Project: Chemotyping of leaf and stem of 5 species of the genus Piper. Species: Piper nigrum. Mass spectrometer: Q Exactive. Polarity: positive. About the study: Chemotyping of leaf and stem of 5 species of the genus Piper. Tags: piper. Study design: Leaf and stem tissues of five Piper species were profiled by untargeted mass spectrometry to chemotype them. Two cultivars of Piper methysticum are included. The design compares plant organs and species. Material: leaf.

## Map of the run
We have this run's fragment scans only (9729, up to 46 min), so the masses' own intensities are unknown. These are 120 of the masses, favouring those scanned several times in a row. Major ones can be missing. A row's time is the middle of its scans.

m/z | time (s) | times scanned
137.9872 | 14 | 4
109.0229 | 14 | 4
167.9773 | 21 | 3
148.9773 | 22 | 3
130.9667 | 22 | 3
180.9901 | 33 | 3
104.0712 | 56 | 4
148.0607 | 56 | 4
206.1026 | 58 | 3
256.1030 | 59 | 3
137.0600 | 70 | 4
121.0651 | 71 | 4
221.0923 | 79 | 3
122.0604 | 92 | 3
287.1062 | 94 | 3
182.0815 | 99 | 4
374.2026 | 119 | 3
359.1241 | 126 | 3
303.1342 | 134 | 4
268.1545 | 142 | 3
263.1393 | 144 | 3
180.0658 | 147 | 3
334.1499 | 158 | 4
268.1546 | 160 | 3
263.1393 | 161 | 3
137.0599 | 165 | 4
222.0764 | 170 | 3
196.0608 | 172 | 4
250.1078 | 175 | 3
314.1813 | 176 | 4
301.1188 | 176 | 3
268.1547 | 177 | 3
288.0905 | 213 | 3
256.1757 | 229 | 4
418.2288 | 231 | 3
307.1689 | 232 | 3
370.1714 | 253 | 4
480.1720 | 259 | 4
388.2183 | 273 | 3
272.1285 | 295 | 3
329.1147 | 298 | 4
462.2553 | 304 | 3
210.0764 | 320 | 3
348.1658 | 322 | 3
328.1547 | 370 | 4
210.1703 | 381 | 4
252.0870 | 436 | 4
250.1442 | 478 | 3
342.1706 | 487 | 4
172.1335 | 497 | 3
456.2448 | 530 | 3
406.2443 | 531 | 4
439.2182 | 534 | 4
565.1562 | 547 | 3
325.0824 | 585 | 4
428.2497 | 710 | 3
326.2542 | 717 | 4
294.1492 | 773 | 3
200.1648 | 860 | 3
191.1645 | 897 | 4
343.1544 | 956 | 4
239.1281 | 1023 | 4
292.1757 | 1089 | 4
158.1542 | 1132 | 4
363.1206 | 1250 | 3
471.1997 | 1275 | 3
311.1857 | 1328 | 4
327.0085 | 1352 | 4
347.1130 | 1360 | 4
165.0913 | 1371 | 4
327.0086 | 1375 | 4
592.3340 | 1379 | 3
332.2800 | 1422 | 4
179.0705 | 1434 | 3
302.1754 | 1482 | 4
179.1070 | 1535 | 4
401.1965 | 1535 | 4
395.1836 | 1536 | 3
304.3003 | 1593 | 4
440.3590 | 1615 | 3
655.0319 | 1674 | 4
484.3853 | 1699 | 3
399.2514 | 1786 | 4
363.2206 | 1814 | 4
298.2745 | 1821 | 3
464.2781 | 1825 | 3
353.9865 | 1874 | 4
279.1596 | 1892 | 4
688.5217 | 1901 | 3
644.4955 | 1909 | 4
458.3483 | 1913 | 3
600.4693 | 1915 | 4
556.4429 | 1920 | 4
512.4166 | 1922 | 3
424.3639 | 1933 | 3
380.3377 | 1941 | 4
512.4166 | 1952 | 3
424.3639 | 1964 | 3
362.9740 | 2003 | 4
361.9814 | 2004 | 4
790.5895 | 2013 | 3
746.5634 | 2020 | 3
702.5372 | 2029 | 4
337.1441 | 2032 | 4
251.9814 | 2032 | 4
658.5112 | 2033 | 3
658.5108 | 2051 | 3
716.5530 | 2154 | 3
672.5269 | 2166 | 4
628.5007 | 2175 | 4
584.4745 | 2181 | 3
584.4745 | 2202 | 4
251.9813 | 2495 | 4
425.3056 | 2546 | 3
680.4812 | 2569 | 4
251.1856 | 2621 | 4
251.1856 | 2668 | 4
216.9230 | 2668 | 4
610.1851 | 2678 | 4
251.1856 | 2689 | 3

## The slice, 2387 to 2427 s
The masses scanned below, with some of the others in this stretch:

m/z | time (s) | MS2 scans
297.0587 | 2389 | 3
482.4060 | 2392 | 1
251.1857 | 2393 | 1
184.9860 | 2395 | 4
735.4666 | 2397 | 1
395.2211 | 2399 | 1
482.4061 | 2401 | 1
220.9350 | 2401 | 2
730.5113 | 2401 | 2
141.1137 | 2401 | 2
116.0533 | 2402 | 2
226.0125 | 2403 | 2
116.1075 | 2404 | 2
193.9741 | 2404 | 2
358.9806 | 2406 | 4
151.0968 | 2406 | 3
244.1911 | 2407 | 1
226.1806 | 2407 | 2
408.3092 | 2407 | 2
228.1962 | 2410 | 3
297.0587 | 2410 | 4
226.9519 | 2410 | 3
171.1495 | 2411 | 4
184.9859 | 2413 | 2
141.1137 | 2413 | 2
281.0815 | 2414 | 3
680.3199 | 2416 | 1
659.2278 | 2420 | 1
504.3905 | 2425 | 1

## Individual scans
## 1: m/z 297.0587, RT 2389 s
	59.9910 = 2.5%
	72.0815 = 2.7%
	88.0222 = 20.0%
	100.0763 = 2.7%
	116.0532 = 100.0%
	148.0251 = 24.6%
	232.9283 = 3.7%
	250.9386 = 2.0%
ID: C10H20N2S4, seen as [M+H]+. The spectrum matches Disulfiram, CCN(CC)C(=S)SSC(=S)N(CC)CC (MSI level 2). Belongs to Organonitrogen compounds.

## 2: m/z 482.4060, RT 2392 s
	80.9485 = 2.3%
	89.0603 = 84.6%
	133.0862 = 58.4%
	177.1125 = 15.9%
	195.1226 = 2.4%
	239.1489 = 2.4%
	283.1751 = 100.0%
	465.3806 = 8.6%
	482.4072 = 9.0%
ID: Likely formula C25H52O7 ([M+NH4]+, ion C25H56NO7+). (p = 0.92). Class: Organooxygen compounds.
Chance of each structure for C25H52O7 [M+NH4]+: CCCCCCCCCCCCCOCCOCCOCCOCCOCCOCCO (0.28); CCCCCCCCCCCC(C)OCCOCCOCCOCCOCCOCCO (in silico) (0.06); something else (0.66)
Peak assignments: 482.4072 C25H56NO7+ (precursor); 465.3806 C25H53O7+ (loss of NH3); 283.1751 C12H27O7+

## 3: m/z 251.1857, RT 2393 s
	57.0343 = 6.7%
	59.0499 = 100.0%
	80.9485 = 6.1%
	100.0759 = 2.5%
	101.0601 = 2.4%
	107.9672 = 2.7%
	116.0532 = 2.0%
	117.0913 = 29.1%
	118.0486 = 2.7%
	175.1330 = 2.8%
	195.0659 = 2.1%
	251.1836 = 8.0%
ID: [M+H]+ of C12H26O5; a weak lead is Tetrapropylene glycol, CC(O)COC(C)COC(C)COC(C)CO or something close to it. (p = 0.51). Class: Organooxygen compounds.
Chance of each structure for C12H26O5 [M+H]+: Tetrapropylene glycol, CC(O)COC(C)COC(C)COC(C)CO (0.32); CC(O)COCC(C)OC(C)COCC(C)O (0.07); 1-[2-[2-(2-hydroxypropoxy)propoxy]propoxy]propan-2-ol, CC(O)COCC(C)OCC(C)OCC(C)O (0.06); 3-[3-[3-(3-hydroxypropoxy)propoxy]propoxy]propan-1-ol, OCCCOCCCOCCCOCCCO (0.04); something else (0.51)
Peak assignments: 251.1836 C12H27O5+ (precursor); 117.0913 C6H13O2+; 59.0499 C3H7O+; 57.0343 C3H5O+

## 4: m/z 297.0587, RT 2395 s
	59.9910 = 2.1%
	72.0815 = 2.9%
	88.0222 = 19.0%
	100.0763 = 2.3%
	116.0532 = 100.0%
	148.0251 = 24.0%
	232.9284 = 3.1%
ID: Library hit: Disulfiram; C10H20N2S4; [M+H]+; CCN(CC)C(=S)SSC(=S)N(CC)CC. (Organonitrogen compounds)

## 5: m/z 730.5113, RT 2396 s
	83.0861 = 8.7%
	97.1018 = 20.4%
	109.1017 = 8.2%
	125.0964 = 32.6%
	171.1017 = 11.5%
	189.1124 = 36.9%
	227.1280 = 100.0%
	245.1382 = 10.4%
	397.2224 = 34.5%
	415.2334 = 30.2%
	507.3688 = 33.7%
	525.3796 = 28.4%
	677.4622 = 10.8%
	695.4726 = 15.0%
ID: Candidate ion formulas, none certain: C39H72NO11+, score 0.85. Under C39H72NO11+: assigned product ions: 695.4726 C39H67O10+, 677.4622 C39H65O9+, 525.3796 C30H53O7+, 507.3688 C30H51O6+, 415.2334 C21H35O8+, 397.2224 C21H33O7+, 245.1382 C12H21O5+, 227.1280 C12H19O4+, 189.1124 C9H17O4+, 171.1017 C9H15O3+, 125.0964 C8H13O+, 109.1017 C8H13+, 97.1018 C7H13+, 83.0861 C6H11+.

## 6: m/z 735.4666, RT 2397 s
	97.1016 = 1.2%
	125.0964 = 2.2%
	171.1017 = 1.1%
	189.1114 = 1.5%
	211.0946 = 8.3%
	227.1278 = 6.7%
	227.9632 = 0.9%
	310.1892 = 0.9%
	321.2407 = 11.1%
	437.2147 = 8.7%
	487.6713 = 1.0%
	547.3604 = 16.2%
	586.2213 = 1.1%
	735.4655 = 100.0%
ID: Tentative composition C39H68NaO11+. (p = 0.51).
Peak assignments: 735.4655 C39H68NaO11+ (precursor); 547.3604 C30H52NaO7+; 437.2147 C21H34NaO8+; 321.2407 C18H34NaO3+; 227.1278 C12H19O4+; 211.0946 C9H16NaO4+; 171.1017 C9H15O3+; 125.0964 C8H13O+; 97.1016 C7H13+

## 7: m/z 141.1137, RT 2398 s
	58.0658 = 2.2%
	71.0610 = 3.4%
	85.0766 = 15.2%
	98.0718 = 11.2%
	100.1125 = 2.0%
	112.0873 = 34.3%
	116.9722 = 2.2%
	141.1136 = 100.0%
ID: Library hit: Methenamine; C6H12N4; [M+H]+; C1N2CN3CN1CN(C2)C3. (Organoheterocyclic compounds > Triazinanes).
Peak assignments: 141.1136 C6H13N4+ (precursor); 112.0873 C5H10N3+ (loss of CH3N); 98.0718 C4H8N3+ (loss of C2H5N); 85.0766 C4H9N2+ (loss of C2H4N2); 71.0610 C3H7N2+ (loss of C3H6N2); 58.0658 C3H8N+ (loss of C3H5N3)

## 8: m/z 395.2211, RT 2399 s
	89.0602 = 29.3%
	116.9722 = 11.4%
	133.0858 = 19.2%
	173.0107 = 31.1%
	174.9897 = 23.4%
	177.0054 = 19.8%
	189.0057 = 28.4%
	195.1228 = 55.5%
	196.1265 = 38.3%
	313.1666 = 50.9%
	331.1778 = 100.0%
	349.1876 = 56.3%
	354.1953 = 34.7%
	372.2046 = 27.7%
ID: By mass alone: 133.0858 C6H13O3+, 89.0602 C4H9O2+.

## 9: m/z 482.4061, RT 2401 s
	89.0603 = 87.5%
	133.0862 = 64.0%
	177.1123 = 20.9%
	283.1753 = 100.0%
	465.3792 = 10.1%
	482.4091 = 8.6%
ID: Likely formula C25H52O7 ([M+NH4]+, ion C25H56NO7+). (p = 0.92). Class: Organooxygen compounds.
Chance of each structure for C25H52O7 [M+NH4]+: CCCCCCCCCCCCCOCCOCCOCCOCCOCCOCCO (0.28); CCCCCCCCCCCC(C)OCCOCCOCCOCCOCCOCCO (in silico) (0.06); something else (0.66)
Peak assignments: 482.4091 C25H56NO7+ (precursor); 465.3792 C25H53O7+ (loss of NH3); 283.1753 C12H27O7+

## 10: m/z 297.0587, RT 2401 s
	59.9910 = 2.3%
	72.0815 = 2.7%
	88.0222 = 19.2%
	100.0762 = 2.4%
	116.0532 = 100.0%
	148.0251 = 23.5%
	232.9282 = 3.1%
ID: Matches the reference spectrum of Disulfiram. Formula C10H20N2S4, ion [M+H]+, structure CCN(CC)C(=S)SSC(=S)N(CC)CC. Class: Organic nitrogen compounds / Organonitrogen compounds.

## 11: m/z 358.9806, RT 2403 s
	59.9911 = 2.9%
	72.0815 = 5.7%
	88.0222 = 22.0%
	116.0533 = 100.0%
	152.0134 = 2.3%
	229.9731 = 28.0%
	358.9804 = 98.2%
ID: Probably not a sample metabolite as such: aluminium adduct ion, AlC15H8O7S+. (p = 0.62)

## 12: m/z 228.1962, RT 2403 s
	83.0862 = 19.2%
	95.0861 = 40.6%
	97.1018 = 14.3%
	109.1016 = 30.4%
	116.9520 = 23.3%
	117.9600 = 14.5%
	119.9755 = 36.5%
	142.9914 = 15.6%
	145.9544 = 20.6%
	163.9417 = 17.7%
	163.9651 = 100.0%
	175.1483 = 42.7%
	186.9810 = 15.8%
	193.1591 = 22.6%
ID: Composition C13H26NO2+; not identified further. Much of the strong signal is not assigned to this ion.

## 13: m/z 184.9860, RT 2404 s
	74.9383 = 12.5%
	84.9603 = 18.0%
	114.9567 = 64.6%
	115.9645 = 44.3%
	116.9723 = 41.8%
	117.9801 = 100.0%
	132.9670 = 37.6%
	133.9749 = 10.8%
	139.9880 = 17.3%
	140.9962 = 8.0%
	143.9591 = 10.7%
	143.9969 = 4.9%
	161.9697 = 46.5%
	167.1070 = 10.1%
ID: Likely inorganic or metal-containing ion. (p = 0.80)

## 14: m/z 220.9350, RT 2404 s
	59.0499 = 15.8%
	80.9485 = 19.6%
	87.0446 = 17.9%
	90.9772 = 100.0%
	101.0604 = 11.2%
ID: No annotation.

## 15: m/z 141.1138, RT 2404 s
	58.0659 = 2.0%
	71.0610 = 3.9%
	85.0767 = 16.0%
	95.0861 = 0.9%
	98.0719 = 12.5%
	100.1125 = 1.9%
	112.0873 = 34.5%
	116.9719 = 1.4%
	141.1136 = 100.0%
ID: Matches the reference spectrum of Methenamine. Formula C6H12N4, ion [M+H]+, structure C1N2CN3CN1CN(C2)C3. Class: Triazinanes.
Peak assignments: 141.1136 C6H13N4+ (precursor); 112.0873 C5H10N3+ (loss of CH3N); 98.0719 C4H8N3+ (loss of C2H5N); 85.0767 C4H9N2+ (loss of C2H4N2); 71.0610 C3H7N2+ (loss of C3H6N2); 58.0659 C3H8N+ (loss of C3H5N3)

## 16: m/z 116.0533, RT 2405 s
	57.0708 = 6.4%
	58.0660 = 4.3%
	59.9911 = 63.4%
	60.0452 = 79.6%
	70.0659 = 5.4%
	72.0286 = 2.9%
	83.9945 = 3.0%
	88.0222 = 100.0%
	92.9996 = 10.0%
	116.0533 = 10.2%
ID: [M+H]+ of C5H9NS; best candidate, uncertain: Butyl isothiocyanate, CCCCN=C=S. (p = 0.57).
Chance of each structure for C5H9NS [M+H]+: Butyl isothiocyanate, CCCCN=C=S (0.57); 2-isothiocyanatobutane, CCC(C)N=C=S (0.07); Isobutyl isothiocyanate, CC(C)CN=C=S (0.03); something else (0.33)
Peak assignments: 116.0533 C5H10NS+ (precursor); 88.0222 C3H6NS+ (loss of C2H4); 70.0659 C4H8N+ (loss of CH2S); 59.9911 CH2NS+ (loss of C4H8); 58.0660 C3H8N+ (loss of C2H2S); 57.0708 C4H9+ (loss of CHNS)

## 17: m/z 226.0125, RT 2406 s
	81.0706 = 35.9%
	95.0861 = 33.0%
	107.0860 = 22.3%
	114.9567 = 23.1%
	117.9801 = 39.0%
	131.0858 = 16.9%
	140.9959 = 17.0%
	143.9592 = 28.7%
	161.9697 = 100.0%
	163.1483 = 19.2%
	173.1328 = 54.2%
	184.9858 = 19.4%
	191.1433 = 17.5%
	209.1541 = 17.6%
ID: Likely inorganic or metal-containing ion. This scan alone may not settle the call. (p = 0.78)

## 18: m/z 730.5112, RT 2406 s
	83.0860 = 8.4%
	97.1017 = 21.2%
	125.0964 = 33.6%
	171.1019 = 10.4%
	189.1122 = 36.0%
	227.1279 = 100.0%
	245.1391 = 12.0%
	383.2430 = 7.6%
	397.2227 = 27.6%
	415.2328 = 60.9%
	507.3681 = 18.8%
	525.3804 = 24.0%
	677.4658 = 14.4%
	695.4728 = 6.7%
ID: Tentative composition C39H72NO11+. This spectrum alone may not be enough to confirm it. (p = 0.53).
Peak assignments: 695.4728 C39H67O10+ (loss of H2O + NH3); 525.3804 C30H53O7+; 507.3681 C30H51O6+; 415.2328 C21H35O8+; 397.2227 C21H33O7+; 383.2430 C21H35O6+; 245.1391 C12H21O5+; 227.1279 C12H19O4+; 189.1122 C9H17O4+; 171.1019 C9H15O3+; 125.0964 C8H13O+; 97.1017 C7H13+; 83.0860 C6H11+

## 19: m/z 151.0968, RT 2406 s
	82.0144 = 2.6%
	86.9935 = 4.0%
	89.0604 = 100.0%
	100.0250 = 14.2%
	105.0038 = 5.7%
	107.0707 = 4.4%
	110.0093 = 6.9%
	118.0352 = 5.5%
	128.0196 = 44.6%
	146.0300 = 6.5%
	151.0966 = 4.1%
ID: [M+H]+ of C6H14O4, probably Triethylene glycol, OCCOCCOCCO. (p = 0.80). Class: Organooxygen compounds.
Chance of each structure for C6H14O4 [M+H]+: Triethylene glycol, OCCOCCOCCO (0.80); something else (0.20)
Peak assignments: 151.0966 C6H15O4+ (precursor); 107.0707 C4H11O3+ (loss of C2H4O); 89.0604 C4H9O2+ (*CCOCCO)

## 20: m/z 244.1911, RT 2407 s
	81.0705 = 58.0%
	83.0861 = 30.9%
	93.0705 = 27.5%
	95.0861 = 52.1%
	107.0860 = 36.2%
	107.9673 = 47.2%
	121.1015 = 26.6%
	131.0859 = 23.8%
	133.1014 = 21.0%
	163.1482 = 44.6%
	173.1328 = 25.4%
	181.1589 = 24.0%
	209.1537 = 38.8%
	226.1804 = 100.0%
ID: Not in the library, but it fragments like Brassylic acid (O=C(O)CCCCCCCCCCCC(=O)O) offset by -0.9840 = +HN -O. That gives C13H25NO3 ([M+H]+). The link is tentative.
Peak assignments: 226.1804 C13H24NO2+ (loss of H2O); 209.1537 C13H21O2+ (loss of H2O + NH3); 181.1589 C12H21O+ (loss of CH5NO2); 173.1328 C13H17+; 163.1482 C12H19+; 131.0859 C10H11+; 121.1015 C9H13+; 107.0860 C8H11+; 95.0861 C7H11+; 93.0705 C7H9+; 83.0861 C6H11+; 81.0705 C6H9+

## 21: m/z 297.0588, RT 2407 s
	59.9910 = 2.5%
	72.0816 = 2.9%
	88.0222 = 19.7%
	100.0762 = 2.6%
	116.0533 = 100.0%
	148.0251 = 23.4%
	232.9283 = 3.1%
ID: Neutral formula C10H20N2S4 ([M+H]+); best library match Disulfiram, SMILES CCN(CC)C(=S)SSC(=S)N(CC)CC. (Organonitrogen compounds)

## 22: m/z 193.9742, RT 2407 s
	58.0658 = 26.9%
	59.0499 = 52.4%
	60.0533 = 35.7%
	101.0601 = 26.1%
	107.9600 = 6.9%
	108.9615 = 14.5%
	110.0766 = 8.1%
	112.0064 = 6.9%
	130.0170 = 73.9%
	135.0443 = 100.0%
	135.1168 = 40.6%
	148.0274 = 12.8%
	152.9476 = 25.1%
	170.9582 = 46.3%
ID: No confident match or formula.

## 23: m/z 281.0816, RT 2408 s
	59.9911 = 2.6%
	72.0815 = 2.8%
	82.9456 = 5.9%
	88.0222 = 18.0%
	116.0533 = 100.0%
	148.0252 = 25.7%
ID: [M+H]+ of C10H20N2OS3; a weak lead is S-(diethylcarbamothioylsulfanyl) N,N-diethylcarbamothioate, CCN(CC)C(=O)SSC(=S)N(CC)CC or something close to it. (p = 0.52).
Chance of each structure for C10H20N2OS3 [M+H]+: S-(diethylcarbamothioylsulfanyl) N,N-diethylcarbamothioate, CCN(CC)C(=O)SSC(=S)N(CC)CC (0.47); something else (0.53)
Peak assignments: 148.0252 C5H10NS2+; 116.0533 C5H10NS+; 88.0222 C3H6NS+

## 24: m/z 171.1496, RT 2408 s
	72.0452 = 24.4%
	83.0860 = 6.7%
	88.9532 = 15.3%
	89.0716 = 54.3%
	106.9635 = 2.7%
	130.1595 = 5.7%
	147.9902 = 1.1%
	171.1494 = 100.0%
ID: [M+H]+ of C9H18N2O; best candidate, uncertain: 3-Cyclohexyl-1,1-dimethylurea, CN(C)C(=O)NC1CCCCC1. (p = 0.55).
Chance of each structure for C9H18N2O [M+H]+: 3-Cyclohexyl-1,1-dimethylurea, CN(C)C(=O)NC1CCCCC1 (0.55); something else (0.45)
Peak assignments: 171.1494 C9H19N2O+ (precursor); 89.0716 C3H9N2O+ (loss of C6H10); 83.0860 C6H11+ (loss of C3H8N2O); 72.0452 C3H6NO+ (loss of C6H13N)

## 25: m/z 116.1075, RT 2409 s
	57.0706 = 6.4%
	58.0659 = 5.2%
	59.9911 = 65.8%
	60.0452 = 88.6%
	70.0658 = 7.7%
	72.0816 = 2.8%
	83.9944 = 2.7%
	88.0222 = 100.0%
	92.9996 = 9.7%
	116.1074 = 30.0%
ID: Composition C6H14NO+; not identified further. Much of the strong signal is not assigned to this ion.

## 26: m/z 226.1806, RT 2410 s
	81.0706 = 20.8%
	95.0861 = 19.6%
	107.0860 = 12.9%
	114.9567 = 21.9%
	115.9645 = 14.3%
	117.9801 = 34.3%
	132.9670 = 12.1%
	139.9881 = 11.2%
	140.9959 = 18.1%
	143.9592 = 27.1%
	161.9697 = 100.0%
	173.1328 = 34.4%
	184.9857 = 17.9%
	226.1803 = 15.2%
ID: Tentative composition C13H24NO2+. This scan alone may not settle the call. Much of the strong signal is not assigned to this ion.

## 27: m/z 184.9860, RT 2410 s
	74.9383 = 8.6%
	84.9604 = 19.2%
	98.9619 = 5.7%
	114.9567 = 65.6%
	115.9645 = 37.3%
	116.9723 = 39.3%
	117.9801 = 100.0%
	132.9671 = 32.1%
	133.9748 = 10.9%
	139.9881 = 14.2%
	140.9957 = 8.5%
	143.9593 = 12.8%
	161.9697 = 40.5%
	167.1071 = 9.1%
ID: Likely inorganic or metal-containing ion. (p = 0.80)

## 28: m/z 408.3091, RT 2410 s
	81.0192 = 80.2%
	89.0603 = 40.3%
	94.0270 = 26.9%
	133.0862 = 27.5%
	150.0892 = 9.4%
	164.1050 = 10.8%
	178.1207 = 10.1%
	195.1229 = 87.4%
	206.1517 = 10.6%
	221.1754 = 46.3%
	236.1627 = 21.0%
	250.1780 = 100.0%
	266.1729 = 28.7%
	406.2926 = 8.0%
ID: Tentative composition C22H43NNaO4+. (p = 0.67).
Peak assignments: 266.1729 C13H25NNaO3+; 250.1780 C13H25NNaO2+; 236.1627 C12H23NNaO2+; 221.1754 C11H25O4+; 206.1517 C11H21NNaO+; 178.1207 C9H17NNaO+; 164.1050 C8H15NNaO+; 150.0892 C7H13NNaO+; 94.0270 C3H5NNaO+

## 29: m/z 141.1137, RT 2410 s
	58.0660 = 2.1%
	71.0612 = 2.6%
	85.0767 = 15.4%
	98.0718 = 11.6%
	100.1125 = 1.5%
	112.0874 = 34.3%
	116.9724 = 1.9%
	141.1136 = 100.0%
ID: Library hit: Methenamine; C6H12N4; [M+H]+; C1N2CN3CN1CN(C2)C3. Belongs to Organoheterocyclic compounds / Triazinanes.
Peak assignments: 141.1136 C6H13N4+ (precursor); 112.0874 C5H10N3+ (loss of CH3N); 98.0718 C4H8N3+ (loss of C2H5N); 85.0767 C4H9N2+ (loss of C2H4N2); 71.0612 C3H7N2+ (loss of C3H6N2); 58.0660 C3H8N+ (loss of C3H5N3)

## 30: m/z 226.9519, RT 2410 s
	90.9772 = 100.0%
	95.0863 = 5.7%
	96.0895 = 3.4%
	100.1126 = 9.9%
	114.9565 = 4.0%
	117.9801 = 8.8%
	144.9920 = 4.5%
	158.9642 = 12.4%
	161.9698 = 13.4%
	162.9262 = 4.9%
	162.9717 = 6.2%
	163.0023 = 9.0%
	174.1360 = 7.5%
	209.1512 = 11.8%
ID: Likely salt cluster ion. This scan alone may not settle the call. (p = 0.78)

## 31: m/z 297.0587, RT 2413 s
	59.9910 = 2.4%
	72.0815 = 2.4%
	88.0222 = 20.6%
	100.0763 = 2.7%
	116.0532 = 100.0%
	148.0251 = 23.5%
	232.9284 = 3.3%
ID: [M+H]+, C10H20N2S4, C(C)N(CC)C(=S)SSC(=S)N(CC)CC, Disulfiram [level 2]. Class: Organic nitrogen compounds / Organonitrogen compounds.

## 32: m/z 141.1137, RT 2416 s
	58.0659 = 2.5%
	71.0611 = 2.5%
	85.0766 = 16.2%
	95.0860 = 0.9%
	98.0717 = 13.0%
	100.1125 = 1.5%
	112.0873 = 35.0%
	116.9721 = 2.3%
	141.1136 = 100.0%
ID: [M+H]+ of Methenamine (C6H12N4); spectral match. C1N2CN3CN1CN(C2)C3. (Triazinanes).
Peak assignments: 141.1136 C6H13N4+ (precursor); 112.0873 C5H10N3+ (loss of CH3N); 98.0717 C4H8N3+ (loss of C2H5N); 85.0766 C4H9N2+ (loss of C2H4N2); 71.0611 C3H7N2+ (loss of C3H6N2); 58.0659 C3H8N+ (loss of C3H5N3)

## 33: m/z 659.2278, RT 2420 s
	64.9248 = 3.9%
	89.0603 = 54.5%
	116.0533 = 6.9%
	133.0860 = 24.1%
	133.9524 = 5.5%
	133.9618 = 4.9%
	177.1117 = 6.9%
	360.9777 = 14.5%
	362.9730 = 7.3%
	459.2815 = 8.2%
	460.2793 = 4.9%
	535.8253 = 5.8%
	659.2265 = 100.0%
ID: By mass alone: 133.0860 C6H13O3+, 89.0603 C4H9O2+.

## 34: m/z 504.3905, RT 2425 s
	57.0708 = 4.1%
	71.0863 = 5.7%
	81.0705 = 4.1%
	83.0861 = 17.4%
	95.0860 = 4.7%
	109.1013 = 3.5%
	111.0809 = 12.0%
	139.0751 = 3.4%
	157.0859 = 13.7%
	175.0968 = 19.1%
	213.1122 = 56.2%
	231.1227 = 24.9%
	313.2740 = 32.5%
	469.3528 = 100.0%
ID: Likely formula C27H50O7 ([M+NH4]+, ion C27H54NO7+). (p = 0.99). Class: Glycerolipids.
Peak assignments: 469.3528 C27H49O6+ (loss of H2O + NH3); 313.2740 C19H37O3+; 231.1227 C11H19O5+; 213.1122 C11H17O4+; 175.0968 C8H15O4+; 157.0859 C8H13O3+; 111.0809 C7H11O+; 95.0860 C7H11+; 83.0861 C6H11+; 81.0705 C6H9+; 71.0863 C5H11+; 57.0708 C4H9+

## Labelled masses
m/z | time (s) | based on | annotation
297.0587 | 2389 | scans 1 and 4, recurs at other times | putatively Disulfiram, C10H20N2S4 [M+H]+ (perhaps background, or a peak's tail)
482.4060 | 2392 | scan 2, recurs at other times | probably C25H52O7 [M+NH4]+ (perhaps background, or a peak's tail)
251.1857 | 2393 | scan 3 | tentatively Tetrapropylene glycol or an isomer, C12H26O5 [M+H]+, usually a lab contaminant
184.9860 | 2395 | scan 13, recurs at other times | probably an inorganic or metal-containing ion (perhaps background, or a peak's tail)
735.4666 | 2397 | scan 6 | tentatively C39H68NaO11+
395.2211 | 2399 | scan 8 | unassigned
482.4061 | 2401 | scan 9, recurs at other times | probably C25H52O7 [M+NH4]+ (perhaps background, or a peak's tail)
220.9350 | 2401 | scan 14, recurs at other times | unassigned (perhaps background, or a peak's tail)
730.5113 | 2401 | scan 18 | tentatively C39H72NO11+
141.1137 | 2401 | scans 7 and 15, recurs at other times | putatively Methenamine, C6H12N4 [M+H]+, usually a lab contaminant (perhaps background, or a peak's tail)
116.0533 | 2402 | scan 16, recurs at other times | tentatively Butyl isothiocyanate, C5H9NS [M+H]+ (perhaps background, or a peak's tail)
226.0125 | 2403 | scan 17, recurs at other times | probably an inorganic or metal-containing ion (perhaps background, or a peak's tail)
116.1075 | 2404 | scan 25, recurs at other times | probably C6H14NO+ (the spectrum may be mixed) (perhaps background, or a peak's tail)
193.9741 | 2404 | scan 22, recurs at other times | unassigned (perhaps background, or a peak's tail)
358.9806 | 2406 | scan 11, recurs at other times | probably an aluminium adduct ion (perhaps background, or a peak's tail)
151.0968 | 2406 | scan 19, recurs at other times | likely Triethylene glycol, C6H14O4 [M+H]+, usually a lab contaminant (perhaps background, or a peak's tail)
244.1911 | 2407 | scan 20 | probably C13H25NO3 [M+H]+
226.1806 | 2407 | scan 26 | tentatively C13H24NO2+ (the spectrum may be mixed)
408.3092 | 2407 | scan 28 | tentatively C22H43NNaO4+
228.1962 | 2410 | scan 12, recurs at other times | probably C13H26NO2+ (the spectrum may be mixed) (perhaps background, or a peak's tail)
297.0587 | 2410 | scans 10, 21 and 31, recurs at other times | putatively Disulfiram, C10H20N2S4 [M+H]+ (perhaps background, or a peak's tail)
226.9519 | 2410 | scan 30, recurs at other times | probably a salt cluster ion (perhaps background, or a peak's tail)
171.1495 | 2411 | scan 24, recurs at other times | tentatively 3-Cyclohexyl-1,1-dimethylurea, C9H18N2O [M+H]+ (perhaps background, or a peak's tail)
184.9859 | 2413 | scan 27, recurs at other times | probably an inorganic or metal-containing ion (perhaps background, or a peak's tail)
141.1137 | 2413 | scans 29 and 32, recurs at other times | putatively Methenamine, C6H12N4 [M+H]+, usually a lab contaminant (perhaps background, or a peak's tail)
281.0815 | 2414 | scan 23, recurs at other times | tentatively S-(diethylcarbamothioylsulfanyl) N,N-diethylcarbamothioate or an isomer, C10H20N2OS3 [M+H]+, usually a lab contaminant (perhaps background, or a peak's tail)
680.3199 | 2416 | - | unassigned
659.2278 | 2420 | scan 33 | unassigned
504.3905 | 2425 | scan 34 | probably C27H50O7 [M+NH4]+